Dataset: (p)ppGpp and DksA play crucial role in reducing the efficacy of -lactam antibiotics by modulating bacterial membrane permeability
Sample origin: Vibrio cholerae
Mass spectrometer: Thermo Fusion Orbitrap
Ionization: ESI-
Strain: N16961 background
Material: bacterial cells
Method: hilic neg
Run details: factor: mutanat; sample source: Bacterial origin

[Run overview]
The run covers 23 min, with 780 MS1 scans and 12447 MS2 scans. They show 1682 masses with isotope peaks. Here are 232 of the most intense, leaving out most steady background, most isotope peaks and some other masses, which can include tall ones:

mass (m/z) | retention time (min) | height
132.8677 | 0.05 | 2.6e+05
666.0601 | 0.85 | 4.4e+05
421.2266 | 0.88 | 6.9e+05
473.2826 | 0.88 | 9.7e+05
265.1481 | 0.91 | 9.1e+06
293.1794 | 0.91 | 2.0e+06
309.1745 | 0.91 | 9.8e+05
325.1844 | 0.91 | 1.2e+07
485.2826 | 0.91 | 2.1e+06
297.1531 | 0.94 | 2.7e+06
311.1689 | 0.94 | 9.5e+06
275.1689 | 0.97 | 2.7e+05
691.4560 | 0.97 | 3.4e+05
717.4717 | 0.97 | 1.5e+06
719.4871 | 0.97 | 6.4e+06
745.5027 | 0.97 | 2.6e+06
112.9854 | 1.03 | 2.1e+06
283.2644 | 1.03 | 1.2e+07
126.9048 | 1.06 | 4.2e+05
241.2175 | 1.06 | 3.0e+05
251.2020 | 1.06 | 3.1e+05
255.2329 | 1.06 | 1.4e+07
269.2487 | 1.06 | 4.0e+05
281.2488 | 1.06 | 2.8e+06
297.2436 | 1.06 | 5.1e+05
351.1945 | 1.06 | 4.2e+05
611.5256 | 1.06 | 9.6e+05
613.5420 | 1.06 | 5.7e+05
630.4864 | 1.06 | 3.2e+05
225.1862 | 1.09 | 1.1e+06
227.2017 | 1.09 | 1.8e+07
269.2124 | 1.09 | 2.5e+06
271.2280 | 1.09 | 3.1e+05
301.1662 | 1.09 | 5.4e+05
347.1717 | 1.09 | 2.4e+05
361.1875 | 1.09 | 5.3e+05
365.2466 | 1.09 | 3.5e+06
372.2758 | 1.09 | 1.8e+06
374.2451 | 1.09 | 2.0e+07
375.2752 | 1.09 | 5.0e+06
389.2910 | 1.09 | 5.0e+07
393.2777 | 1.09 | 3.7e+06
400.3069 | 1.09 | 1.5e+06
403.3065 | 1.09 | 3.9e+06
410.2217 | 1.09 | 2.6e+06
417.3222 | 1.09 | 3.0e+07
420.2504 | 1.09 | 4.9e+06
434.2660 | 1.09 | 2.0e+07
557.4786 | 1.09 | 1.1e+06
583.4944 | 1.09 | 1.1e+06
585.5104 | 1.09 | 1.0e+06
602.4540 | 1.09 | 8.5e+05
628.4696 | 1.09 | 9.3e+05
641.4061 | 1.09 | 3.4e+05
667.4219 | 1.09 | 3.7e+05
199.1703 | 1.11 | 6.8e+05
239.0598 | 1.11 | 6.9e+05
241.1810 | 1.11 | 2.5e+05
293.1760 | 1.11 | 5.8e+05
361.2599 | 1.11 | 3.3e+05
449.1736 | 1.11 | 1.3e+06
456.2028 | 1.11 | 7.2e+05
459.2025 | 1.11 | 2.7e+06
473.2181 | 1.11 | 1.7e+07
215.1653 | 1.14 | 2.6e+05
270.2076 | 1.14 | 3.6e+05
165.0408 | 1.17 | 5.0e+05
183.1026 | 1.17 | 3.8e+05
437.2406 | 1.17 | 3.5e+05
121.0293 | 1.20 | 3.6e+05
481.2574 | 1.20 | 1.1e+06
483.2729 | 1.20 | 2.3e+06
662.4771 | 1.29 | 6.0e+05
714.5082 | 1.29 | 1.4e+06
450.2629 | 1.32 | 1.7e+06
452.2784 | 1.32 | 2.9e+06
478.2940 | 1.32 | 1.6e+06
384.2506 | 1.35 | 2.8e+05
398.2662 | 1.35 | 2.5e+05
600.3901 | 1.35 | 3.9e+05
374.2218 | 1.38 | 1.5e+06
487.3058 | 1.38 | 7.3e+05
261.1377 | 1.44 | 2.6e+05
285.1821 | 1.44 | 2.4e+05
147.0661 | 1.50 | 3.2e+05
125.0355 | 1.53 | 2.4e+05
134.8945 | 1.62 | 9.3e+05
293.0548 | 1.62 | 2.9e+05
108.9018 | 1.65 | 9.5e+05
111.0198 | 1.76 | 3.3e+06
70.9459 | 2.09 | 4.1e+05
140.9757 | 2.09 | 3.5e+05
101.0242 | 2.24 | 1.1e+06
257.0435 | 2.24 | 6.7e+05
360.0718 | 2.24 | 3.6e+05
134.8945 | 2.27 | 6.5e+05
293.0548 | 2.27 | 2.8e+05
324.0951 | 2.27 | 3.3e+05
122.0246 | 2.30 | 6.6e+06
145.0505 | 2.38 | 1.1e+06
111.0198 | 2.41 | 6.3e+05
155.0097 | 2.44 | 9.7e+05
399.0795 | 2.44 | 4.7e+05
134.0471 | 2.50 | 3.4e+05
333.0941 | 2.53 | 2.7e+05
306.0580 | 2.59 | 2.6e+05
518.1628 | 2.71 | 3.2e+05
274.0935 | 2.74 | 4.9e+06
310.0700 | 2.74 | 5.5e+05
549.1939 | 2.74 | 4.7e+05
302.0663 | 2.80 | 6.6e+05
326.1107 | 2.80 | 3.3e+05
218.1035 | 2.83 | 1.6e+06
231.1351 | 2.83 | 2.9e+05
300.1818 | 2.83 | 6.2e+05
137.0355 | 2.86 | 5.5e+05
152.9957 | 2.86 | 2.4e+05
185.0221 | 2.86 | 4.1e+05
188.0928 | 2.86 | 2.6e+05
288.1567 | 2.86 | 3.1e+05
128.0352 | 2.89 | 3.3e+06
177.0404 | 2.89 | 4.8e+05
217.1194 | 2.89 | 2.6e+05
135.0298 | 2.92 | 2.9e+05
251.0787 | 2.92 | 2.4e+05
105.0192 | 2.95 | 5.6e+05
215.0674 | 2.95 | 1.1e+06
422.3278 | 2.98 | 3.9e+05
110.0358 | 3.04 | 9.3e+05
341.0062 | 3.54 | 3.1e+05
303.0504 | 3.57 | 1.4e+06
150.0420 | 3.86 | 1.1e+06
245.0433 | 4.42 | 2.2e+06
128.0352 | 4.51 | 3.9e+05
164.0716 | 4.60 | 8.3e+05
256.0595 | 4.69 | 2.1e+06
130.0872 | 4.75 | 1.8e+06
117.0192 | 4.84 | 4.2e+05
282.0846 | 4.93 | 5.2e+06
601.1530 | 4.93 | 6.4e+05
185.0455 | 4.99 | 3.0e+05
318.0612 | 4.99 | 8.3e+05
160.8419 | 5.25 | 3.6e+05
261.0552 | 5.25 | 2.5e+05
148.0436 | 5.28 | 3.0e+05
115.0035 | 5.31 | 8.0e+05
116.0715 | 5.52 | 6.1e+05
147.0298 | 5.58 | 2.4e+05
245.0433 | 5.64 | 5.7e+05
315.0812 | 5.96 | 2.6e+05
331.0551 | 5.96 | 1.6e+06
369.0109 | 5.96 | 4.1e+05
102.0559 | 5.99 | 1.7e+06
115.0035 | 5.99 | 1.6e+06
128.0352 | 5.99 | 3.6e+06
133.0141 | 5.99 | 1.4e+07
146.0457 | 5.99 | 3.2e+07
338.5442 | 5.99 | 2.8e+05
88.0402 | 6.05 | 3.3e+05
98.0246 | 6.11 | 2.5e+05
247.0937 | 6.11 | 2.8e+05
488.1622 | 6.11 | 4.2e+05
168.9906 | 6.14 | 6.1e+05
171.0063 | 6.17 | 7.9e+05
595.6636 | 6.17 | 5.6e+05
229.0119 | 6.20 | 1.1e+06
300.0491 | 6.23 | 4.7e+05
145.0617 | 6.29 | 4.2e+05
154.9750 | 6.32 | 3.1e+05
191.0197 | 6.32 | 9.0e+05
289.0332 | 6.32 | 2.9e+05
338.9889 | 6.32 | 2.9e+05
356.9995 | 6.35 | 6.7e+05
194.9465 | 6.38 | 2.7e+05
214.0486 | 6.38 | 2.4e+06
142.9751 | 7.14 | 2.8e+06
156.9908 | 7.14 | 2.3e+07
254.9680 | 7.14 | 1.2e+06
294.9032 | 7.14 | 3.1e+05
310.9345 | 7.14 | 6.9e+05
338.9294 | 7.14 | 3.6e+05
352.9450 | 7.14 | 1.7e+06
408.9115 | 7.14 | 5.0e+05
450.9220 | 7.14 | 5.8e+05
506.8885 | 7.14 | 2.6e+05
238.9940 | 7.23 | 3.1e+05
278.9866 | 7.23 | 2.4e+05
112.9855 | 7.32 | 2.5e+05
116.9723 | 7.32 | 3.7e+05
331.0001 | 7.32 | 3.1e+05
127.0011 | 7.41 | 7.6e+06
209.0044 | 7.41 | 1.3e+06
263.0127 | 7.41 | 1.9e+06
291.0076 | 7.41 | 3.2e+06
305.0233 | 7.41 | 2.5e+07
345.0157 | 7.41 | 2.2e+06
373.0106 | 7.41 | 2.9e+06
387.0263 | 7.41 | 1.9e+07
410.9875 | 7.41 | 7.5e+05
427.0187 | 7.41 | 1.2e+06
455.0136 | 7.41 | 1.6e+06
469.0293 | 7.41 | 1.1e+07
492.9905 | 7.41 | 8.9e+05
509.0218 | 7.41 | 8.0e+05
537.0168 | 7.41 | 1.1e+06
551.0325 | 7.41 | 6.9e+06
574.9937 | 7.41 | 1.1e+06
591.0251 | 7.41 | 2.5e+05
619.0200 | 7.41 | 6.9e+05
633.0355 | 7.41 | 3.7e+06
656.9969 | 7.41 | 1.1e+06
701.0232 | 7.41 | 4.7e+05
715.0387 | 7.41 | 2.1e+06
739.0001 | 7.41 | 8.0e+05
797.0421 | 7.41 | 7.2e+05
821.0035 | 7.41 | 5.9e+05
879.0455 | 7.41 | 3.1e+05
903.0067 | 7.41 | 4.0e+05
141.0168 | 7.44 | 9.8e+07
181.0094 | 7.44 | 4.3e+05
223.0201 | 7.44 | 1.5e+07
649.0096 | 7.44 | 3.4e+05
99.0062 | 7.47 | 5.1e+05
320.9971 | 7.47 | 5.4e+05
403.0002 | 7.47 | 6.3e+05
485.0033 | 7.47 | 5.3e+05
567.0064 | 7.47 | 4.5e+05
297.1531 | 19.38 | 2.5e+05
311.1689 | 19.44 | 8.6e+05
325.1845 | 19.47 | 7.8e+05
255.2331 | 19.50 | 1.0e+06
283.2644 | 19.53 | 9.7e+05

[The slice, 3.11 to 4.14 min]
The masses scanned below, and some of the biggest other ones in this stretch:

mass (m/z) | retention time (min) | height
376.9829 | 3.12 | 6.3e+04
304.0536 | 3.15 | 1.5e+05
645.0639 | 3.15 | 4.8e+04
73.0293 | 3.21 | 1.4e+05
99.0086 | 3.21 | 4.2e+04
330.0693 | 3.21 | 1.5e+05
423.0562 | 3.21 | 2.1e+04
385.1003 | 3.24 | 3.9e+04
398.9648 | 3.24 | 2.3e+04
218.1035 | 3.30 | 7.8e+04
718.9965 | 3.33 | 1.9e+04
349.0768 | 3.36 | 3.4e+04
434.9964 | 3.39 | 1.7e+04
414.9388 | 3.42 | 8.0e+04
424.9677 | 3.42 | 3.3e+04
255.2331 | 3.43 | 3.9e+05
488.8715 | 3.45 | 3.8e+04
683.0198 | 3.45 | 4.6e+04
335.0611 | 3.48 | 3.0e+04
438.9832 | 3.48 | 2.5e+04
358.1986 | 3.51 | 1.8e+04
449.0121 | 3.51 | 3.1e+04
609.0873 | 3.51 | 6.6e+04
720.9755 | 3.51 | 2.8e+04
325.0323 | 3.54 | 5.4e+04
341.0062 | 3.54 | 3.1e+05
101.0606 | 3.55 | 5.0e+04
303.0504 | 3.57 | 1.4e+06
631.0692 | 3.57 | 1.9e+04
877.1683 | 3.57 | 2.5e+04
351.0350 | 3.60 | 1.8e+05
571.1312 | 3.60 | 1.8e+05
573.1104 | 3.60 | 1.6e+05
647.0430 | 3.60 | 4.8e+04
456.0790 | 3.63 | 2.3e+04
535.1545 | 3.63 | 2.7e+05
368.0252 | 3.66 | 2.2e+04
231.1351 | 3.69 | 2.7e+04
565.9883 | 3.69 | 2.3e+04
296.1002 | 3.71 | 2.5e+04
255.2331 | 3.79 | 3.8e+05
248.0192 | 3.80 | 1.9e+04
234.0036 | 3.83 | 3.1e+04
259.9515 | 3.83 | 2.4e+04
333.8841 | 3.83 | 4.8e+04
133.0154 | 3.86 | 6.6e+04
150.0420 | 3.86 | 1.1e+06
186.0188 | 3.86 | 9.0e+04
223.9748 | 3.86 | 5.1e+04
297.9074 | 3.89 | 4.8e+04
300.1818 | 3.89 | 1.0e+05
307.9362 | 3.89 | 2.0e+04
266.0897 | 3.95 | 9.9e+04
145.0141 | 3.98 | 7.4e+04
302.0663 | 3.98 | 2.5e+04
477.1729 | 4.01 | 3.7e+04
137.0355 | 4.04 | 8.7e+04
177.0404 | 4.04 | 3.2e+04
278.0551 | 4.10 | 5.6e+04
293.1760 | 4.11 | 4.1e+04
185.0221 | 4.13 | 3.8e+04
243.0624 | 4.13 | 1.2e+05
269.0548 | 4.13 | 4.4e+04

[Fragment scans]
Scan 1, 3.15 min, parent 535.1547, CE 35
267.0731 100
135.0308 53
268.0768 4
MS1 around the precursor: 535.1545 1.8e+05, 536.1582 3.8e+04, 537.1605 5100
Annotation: The ion is C20H23N8O10-. Likely class: Purine nucleosides.
Assigned peaks:
- 135.0308 = C5H3N4O-

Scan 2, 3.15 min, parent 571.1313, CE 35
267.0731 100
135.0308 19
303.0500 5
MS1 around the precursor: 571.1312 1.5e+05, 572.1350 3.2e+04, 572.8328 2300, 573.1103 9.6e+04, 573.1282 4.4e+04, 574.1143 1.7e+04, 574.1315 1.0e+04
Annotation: The ion is C20H24ClN8O10-. Another ion of the same compound would help confirm this.
Assigned peaks:
- 135.0308 = C5H3N4O-

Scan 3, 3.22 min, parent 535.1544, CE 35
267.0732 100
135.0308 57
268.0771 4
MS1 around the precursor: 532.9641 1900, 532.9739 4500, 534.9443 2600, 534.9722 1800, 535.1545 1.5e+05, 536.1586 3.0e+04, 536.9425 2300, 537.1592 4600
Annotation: The ion is C20H23N8O10-. Likely class: Purine nucleosides.
Assigned peaks:
- 135.0308 = C5H3N4O-

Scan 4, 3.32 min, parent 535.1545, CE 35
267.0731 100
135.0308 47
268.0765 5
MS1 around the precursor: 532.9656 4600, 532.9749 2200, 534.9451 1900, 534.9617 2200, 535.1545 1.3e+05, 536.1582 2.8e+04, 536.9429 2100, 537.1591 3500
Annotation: The ion is C20H23N8O10-. Likely class: Purine nucleosides.
Assigned peaks:
- 135.0308 = C5H3N4O-

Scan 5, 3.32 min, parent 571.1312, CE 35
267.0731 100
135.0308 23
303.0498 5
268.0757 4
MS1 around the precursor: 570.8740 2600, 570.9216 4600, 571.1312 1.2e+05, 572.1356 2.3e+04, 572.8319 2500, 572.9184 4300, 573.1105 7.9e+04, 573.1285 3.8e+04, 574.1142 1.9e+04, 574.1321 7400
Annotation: The ion is C20H24ClN8O10-. Another ion of the same compound would help confirm this.
Assigned peaks:
- 135.0308 = C5H3N4O-

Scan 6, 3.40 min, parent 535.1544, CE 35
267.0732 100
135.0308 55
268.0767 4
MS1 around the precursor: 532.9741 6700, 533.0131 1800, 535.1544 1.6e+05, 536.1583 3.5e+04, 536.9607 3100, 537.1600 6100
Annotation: The ion is C20H23N8O10-. Likely class: Purine nucleosides.
Assigned peaks:
- 135.0308 = C5H3N4O-

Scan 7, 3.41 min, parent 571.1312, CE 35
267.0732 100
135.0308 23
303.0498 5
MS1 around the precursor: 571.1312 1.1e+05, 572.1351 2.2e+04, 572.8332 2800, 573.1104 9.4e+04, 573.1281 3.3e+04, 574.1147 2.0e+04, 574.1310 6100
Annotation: The ion is C20H24ClN8O10-. Another ion of the same compound would help confirm this.
Assigned peaks:
- 135.0308 = C5H3N4O-

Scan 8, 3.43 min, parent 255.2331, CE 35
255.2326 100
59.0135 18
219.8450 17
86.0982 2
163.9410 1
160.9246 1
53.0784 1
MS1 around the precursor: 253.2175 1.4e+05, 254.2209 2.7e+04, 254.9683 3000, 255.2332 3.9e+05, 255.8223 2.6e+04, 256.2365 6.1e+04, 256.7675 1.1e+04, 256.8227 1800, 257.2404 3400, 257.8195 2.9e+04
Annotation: The ion is C16H31O2-.
Ranked candidates for C16H32O2 [M-H]-:
- Tetradecyl acetate, CCCCCCCCCCCCCCOC(C)=O, p=0.13
- tetradecan-2-yl acetate, CCCCCCCCCCCCC(C)OC(C)=O, p=0.04
- tetradecan-6-yl acetate, CCCCCCCCC(CCCCC)OC(C)=O, p=0.03
- tetradecan-7-yl acetate, CCCCCCCC(CCCCCC)OC(C)=O, p=0.03
- not listed, p=0.77
Assigned peaks:
- 255.2326 = precursor
- 59.0135 = C2H3O2-

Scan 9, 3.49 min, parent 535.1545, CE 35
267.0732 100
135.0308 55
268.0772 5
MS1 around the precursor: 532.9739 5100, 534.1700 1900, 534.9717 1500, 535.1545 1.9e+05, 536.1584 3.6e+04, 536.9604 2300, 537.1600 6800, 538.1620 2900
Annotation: The ion is C20H23N8O10-. Likely class: Purine nucleosides.
Assigned peaks:
- 135.0308 = C5H3N4O-

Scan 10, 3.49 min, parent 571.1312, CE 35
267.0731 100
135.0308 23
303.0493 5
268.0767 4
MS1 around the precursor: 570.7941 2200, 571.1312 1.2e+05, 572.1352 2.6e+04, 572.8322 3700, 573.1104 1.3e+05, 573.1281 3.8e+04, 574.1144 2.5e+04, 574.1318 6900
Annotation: The ion is C20H24ClN8O10-. Another ion of the same compound would help confirm this.
Assigned peaks:
- 135.0308 = C5H3N4O-

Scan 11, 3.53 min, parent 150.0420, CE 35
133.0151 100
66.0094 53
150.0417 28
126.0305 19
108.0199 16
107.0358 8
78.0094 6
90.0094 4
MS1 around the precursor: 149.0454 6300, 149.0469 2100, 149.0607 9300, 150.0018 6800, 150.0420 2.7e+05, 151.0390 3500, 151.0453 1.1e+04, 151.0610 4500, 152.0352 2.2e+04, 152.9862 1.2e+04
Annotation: Putatively guanine (C5H5N5O, [M-H]-): Nc1nc2nc[nH]c2c(=O)[nH]1. Belongs to Imidazopyrimidines.
Assigned peaks:
- 150.0417 = precursor
- 108.0199 = C4H2N3O-
- 107.0358 = C4H3N4-
- 90.0094 = C4N3-
- 78.0094 = C3N3-

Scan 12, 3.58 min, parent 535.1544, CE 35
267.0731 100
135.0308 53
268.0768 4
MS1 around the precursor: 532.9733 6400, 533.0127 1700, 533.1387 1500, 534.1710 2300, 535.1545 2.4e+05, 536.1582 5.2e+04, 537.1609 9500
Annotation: The ion is C20H23N8O10-. Likely class: Purine nucleosides.
Assigned peaks:
- 135.0308 = C5H3N4O-

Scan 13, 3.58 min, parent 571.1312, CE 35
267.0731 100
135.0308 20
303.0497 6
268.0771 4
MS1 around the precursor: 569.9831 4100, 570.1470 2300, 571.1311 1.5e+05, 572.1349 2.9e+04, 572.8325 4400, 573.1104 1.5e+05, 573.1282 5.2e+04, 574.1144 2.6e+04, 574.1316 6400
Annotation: The ion is C20H24ClN8O10-. Another ion of the same compound would help confirm this.
Assigned peaks:
- 135.0308 = C5H3N4O-

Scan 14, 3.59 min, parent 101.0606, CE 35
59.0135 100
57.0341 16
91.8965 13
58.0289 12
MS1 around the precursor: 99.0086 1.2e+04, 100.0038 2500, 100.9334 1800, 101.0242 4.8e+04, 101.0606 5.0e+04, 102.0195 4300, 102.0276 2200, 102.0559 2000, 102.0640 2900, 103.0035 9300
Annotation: The ion is C5H9O2-.
Assigned peaks:
- 59.0135 = C2H3O2-
- 57.0341 = C3H5O-

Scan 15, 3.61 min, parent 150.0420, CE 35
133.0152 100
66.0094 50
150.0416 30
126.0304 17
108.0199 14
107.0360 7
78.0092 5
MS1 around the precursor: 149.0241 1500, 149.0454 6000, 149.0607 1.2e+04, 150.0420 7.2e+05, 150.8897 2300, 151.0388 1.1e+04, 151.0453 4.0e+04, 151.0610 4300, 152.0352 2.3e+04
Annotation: C5H5N5O, seen as [M-H]-. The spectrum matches guanine, n1c[nH]c2c(=O)[nH]c(N)nc12 (MSI level 2). Isomers are not excluded. (Imidazopyrimidines).
Assigned peaks:
- 150.0416 = precursor
- 108.0199 = C4H2N3O-
- 107.0360 = C4H3N4-
- 78.0092 = C3N3-

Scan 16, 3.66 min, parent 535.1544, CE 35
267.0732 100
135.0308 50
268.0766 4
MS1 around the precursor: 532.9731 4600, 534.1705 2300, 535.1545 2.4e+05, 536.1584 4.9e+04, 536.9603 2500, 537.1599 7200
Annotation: The ion is C20H23N8O10-. Likely class: Purine nucleosides.
Assigned peaks:
- 135.0308 = C5H3N4O-

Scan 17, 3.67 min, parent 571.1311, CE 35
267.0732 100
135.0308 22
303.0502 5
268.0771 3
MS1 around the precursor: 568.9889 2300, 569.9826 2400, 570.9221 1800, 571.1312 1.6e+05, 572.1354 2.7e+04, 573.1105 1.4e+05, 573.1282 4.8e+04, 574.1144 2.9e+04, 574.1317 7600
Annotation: The ion is C20H24ClN8O10-. Another ion of the same compound would help confirm this.
Assigned peaks:
- 135.0308 = C5H3N4O-

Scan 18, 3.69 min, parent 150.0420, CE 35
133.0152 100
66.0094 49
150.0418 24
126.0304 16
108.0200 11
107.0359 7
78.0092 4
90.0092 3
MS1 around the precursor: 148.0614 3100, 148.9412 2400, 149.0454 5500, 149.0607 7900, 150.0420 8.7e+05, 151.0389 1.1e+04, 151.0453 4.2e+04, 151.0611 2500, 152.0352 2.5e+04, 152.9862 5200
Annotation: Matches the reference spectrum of guanine. Formula C5H5N5O, ion [M-H]-, structure [nH]1c(N)nc2nc[nH]c2c1=O. Belongs to Imidazopyrimidines.
Assigned peaks:
- 150.0418 = precursor
- 108.0200 = C4H2N3O-
- 107.0359 = C4H3N4-
- 90.0092 = C4N3-
- 78.0092 = C3N3-

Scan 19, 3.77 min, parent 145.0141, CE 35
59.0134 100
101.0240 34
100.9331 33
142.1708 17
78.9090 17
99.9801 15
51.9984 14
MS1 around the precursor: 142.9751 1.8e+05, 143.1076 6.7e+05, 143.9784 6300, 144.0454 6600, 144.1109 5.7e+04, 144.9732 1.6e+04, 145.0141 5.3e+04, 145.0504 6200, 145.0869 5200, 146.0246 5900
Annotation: The ion is C5H5O5-.
Assigned peaks:
- 101.0240 = C4H5O3-
- 99.9801 = C3O4-•
- 59.0134 = C2H3O2-

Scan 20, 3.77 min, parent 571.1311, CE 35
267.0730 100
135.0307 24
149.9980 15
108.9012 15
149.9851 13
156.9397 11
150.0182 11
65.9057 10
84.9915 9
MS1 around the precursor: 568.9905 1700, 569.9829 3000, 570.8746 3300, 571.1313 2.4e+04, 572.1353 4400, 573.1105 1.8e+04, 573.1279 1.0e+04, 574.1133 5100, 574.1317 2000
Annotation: The ion is C20H24ClN8O10-. Another ion of the same compound would help confirm this.
Assigned peaks:
- 267.0730 = C10H11N4O5-
- 149.9980 = C7H3ClN2-•
- 135.0307 = C5H3N4O-

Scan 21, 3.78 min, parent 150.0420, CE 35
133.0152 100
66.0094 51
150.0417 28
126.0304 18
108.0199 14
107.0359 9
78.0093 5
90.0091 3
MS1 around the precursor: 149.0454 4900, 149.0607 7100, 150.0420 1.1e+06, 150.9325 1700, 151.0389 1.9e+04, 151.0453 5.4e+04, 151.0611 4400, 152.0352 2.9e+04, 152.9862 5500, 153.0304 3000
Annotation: Neutral formula C5H5N5O ([M-H]-); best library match guanine, SMILES Nc1nc2nc[nH]c2c(=O)[nH]1. Compound class: Organoheterocyclic compounds / Imidazopyrimidines.
Assigned peaks:
- 150.0417 = precursor
- 108.0199 = C4H2N3O-
- 107.0359 = C4H3N4-
- 90.0091 = C4N3-
- 78.0093 = C3N3-

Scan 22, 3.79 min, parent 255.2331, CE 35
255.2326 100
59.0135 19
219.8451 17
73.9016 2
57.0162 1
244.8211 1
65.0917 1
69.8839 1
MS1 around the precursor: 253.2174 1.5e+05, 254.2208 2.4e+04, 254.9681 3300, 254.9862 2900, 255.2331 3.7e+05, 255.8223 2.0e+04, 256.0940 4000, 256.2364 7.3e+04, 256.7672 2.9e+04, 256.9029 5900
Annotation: The ion is C16H31O2-.
Ranked candidates for C16H32O2 [M-H]-:
- Tetradecyl acetate, CCCCCCCCCCCCCCOC(C)=O, p=0.13
- tetradecan-2-yl acetate, CCCCCCCCCCCCC(C)OC(C)=O, p=0.05
- tetradecan-6-yl acetate, CCCCCCCCC(CCCCC)OC(C)=O, p=0.04
- tetradecan-7-yl acetate, CCCCCCCC(CCCCCC)OC(C)=O, p=0.03
- not listed, p=0.75
Assigned peaks:
- 255.2326 = precursor
- 59.0135 = C2H3O2-

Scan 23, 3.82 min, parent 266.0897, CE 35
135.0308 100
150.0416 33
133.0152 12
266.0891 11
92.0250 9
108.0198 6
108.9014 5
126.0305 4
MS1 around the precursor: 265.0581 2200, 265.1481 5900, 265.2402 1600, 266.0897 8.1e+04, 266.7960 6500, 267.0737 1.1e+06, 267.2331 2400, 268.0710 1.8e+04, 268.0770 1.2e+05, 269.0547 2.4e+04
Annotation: Ion C10H12N5O4-, likely [M-H]- of C10H13N5O4; structure open. Likely class: Purine nucleosides.
Ranked candidates for C10H13N5O4 [M-H]-:
- 2'-Deoxyguanosine, N=c1nc(O)c2ncn(C3CC(O)C(CO)O3)c2[nH]1, p=0.08
- NC1C(O)C(CO)OC1n1cnc2c(=O)[nH]cnc21, p=0.05
- Nc1nc2c(ncn2CC2(CO)OC2CO)c(=O)[nH]1, p=0.04
- not listed, p=0.83
Assigned peaks:
- 266.0891 = precursor
- 150.0416 = C5H4N5O-
- 135.0308 = C5H3N4O-
- 108.0198 = C4H2N3O-
- 92.0250 = C4H2N3-

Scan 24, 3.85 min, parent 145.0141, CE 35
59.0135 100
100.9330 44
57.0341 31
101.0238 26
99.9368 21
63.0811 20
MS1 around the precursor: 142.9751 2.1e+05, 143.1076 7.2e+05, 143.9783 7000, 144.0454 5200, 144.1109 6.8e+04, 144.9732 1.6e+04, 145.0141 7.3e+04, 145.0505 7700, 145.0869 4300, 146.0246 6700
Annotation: The ion is C5H5O5-.
Assigned peaks:
- 101.0238 = C4H5O3-
- 59.0135 = C2H3O2-
- 57.0341 = C3H5O-

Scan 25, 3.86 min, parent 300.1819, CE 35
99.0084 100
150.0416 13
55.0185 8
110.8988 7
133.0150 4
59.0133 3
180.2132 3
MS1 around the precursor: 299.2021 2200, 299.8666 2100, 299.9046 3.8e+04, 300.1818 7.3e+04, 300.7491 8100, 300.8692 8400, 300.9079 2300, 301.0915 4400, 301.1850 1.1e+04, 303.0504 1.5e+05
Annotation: Ion C15H26NO5-, likely [M-H]- of C15H27NO5; structure open.
Assigned peaks:
- 99.0084 = C4H3O3-
- 55.0185 = C3H3O-

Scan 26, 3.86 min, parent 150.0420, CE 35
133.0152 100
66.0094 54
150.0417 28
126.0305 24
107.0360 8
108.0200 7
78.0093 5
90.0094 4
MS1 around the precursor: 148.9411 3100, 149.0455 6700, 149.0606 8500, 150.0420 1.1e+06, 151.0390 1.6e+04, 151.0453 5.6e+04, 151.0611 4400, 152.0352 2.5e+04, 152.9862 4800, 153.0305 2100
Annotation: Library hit: guanine; C5H5N5O; [M-H]-; Nc1nc2nc[nH]c2c(=O)[nH]1. Class: Organoheterocyclic compounds > Imidazopyrimidines.
Assigned peaks:
- 150.0417 = precursor
- 108.0200 = C4H2N3O-
- 107.0360 = C4H3N4-
- 90.0094 = C4N3-
- 78.0093 = C3N3-

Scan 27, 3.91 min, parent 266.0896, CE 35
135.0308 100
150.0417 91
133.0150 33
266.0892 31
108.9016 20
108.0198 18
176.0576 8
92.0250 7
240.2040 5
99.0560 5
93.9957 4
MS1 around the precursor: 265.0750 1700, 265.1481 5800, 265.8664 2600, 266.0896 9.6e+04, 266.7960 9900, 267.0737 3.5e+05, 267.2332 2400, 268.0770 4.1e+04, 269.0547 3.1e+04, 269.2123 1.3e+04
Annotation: Ion C10H12N5O4-, likely [M-H]- of C10H13N5O4; structure open. Likely class: Purine nucleosides.
Ranked candidates for C10H13N5O4 [M-H]-:
- 2'-Deoxyguanosine, N=c1nc(O)c2ncn(C3CC(O)C(CO)O3)c2[nH]1, p=0.08
- NC1C(O)C(CO)OC1n1cnc2c(=O)[nH]cnc21, p=0.05
- Nc1nc2c(ncn2CC2(CO)OC2CO)c(=O)[nH]1, p=0.04
- not listed, p=0.83
Assigned peaks:
- 266.0892 = precursor
- 176.0576 = C7H6N5O-
- 150.0417 = C5H4N5O-
- 135.0308 = C5H3N4O-
- 108.0198 = C4H2N3O-
- 99.0560 = C4H7N2O-
- 92.0250 = C4H2N3-

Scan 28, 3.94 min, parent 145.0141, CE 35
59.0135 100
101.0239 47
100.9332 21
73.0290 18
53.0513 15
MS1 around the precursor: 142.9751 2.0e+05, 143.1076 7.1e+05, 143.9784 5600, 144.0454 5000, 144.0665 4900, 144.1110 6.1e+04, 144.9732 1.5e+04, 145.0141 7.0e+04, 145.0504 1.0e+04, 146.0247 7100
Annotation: The ion is C5H5O5-.
Assigned peaks:
- 101.0239 = C4H5O3-
- 73.0290 = C3H5O2-
- 59.0135 = C2H3O2-

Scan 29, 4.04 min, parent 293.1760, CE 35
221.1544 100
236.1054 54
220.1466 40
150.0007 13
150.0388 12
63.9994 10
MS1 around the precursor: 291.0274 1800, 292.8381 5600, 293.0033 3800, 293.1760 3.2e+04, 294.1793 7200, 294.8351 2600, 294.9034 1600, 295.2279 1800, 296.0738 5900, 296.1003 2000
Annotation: The ion is C17H25O4-.
Assigned peaks:
- 236.1054 = C13H16O4-•
- 221.1544 = C14H21O2-
- 220.1466 = C14H20O2-•

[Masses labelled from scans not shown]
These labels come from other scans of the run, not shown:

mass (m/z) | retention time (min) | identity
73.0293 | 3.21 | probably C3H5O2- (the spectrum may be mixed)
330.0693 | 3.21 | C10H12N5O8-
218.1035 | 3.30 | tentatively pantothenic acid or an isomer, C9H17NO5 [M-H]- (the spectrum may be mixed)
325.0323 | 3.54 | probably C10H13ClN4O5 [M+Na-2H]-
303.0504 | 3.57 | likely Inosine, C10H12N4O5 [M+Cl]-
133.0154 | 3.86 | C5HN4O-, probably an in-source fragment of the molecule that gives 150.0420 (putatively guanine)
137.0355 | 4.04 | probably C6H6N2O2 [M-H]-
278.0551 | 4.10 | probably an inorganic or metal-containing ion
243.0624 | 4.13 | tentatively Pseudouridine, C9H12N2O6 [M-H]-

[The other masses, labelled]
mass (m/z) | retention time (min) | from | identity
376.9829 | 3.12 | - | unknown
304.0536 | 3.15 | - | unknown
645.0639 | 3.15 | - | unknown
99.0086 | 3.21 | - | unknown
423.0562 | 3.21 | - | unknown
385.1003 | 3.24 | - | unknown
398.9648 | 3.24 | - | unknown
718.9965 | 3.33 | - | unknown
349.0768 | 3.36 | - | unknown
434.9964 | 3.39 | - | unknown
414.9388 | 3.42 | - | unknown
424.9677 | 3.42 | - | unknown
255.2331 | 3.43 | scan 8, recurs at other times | C16H31O2- (perhaps background, or a peak's tail)
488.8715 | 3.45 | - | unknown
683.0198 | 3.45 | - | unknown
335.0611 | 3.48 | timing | probably [M-H+HCOONa]- of the molecule that gives 303.0504 (likely Inosine)
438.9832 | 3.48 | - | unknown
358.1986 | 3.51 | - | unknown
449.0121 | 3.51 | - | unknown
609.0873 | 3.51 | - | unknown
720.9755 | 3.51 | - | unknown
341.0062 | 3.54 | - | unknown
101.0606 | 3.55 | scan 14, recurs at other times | C5H9O2- (perhaps background, or a peak's tail)
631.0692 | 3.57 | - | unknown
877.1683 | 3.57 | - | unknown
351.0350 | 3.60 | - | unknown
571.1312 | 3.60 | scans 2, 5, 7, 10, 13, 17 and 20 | probably C20H24ClN8O10-
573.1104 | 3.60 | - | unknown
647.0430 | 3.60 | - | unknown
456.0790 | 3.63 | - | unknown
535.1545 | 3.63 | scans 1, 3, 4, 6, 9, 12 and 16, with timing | probably [2M-H]- of the molecule that gives 303.0504 (likely Inosine)
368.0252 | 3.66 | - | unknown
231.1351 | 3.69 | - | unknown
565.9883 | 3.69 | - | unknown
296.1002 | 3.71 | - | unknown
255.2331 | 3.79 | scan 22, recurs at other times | C16H31O2- (perhaps background, or a peak's tail)
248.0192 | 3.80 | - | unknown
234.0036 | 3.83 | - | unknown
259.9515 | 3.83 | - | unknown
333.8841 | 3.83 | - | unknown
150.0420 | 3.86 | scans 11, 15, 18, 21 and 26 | putatively guanine, C5H5N5O [M-H]-
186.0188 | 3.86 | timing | probably [M+Cl]- of the molecule that gives 150.0420 (putatively guanine)
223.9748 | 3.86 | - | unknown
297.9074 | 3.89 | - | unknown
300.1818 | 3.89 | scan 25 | probably C15H27NO5 [M-H]-
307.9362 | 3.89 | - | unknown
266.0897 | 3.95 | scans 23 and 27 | probably C10H13N5O4 [M-H]-
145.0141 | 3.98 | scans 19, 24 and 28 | C5H5O5-
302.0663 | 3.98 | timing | probably [M+Cl]- of the molecule that gives 266.0897 (C10H13N5O4)
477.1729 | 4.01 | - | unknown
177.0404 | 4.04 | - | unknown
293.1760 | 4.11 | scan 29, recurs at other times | C17H25O4- (perhaps background, or a peak's tail)
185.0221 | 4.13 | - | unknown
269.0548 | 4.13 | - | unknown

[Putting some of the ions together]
- At 3.57 min, 3 masses probably come from one molecule, likely Inosine (C10H12N4O5): 303.0504 [M+Cl]-, 335.0611 [M-H+HCOONa]- and 535.1545 [2M-H]-.
- At 3.86 min, 3 masses probably come from one molecule, putatively guanine (C5H5N5O): 150.0420 [M-H]-, 186.0188 [M+Cl]- and 133.0154 fragment.
- At 3.95 min, 2 masses probably come from one molecule, C10H13N5O4: 266.0897 [M-H]- and 302.0663 [M+Cl]-.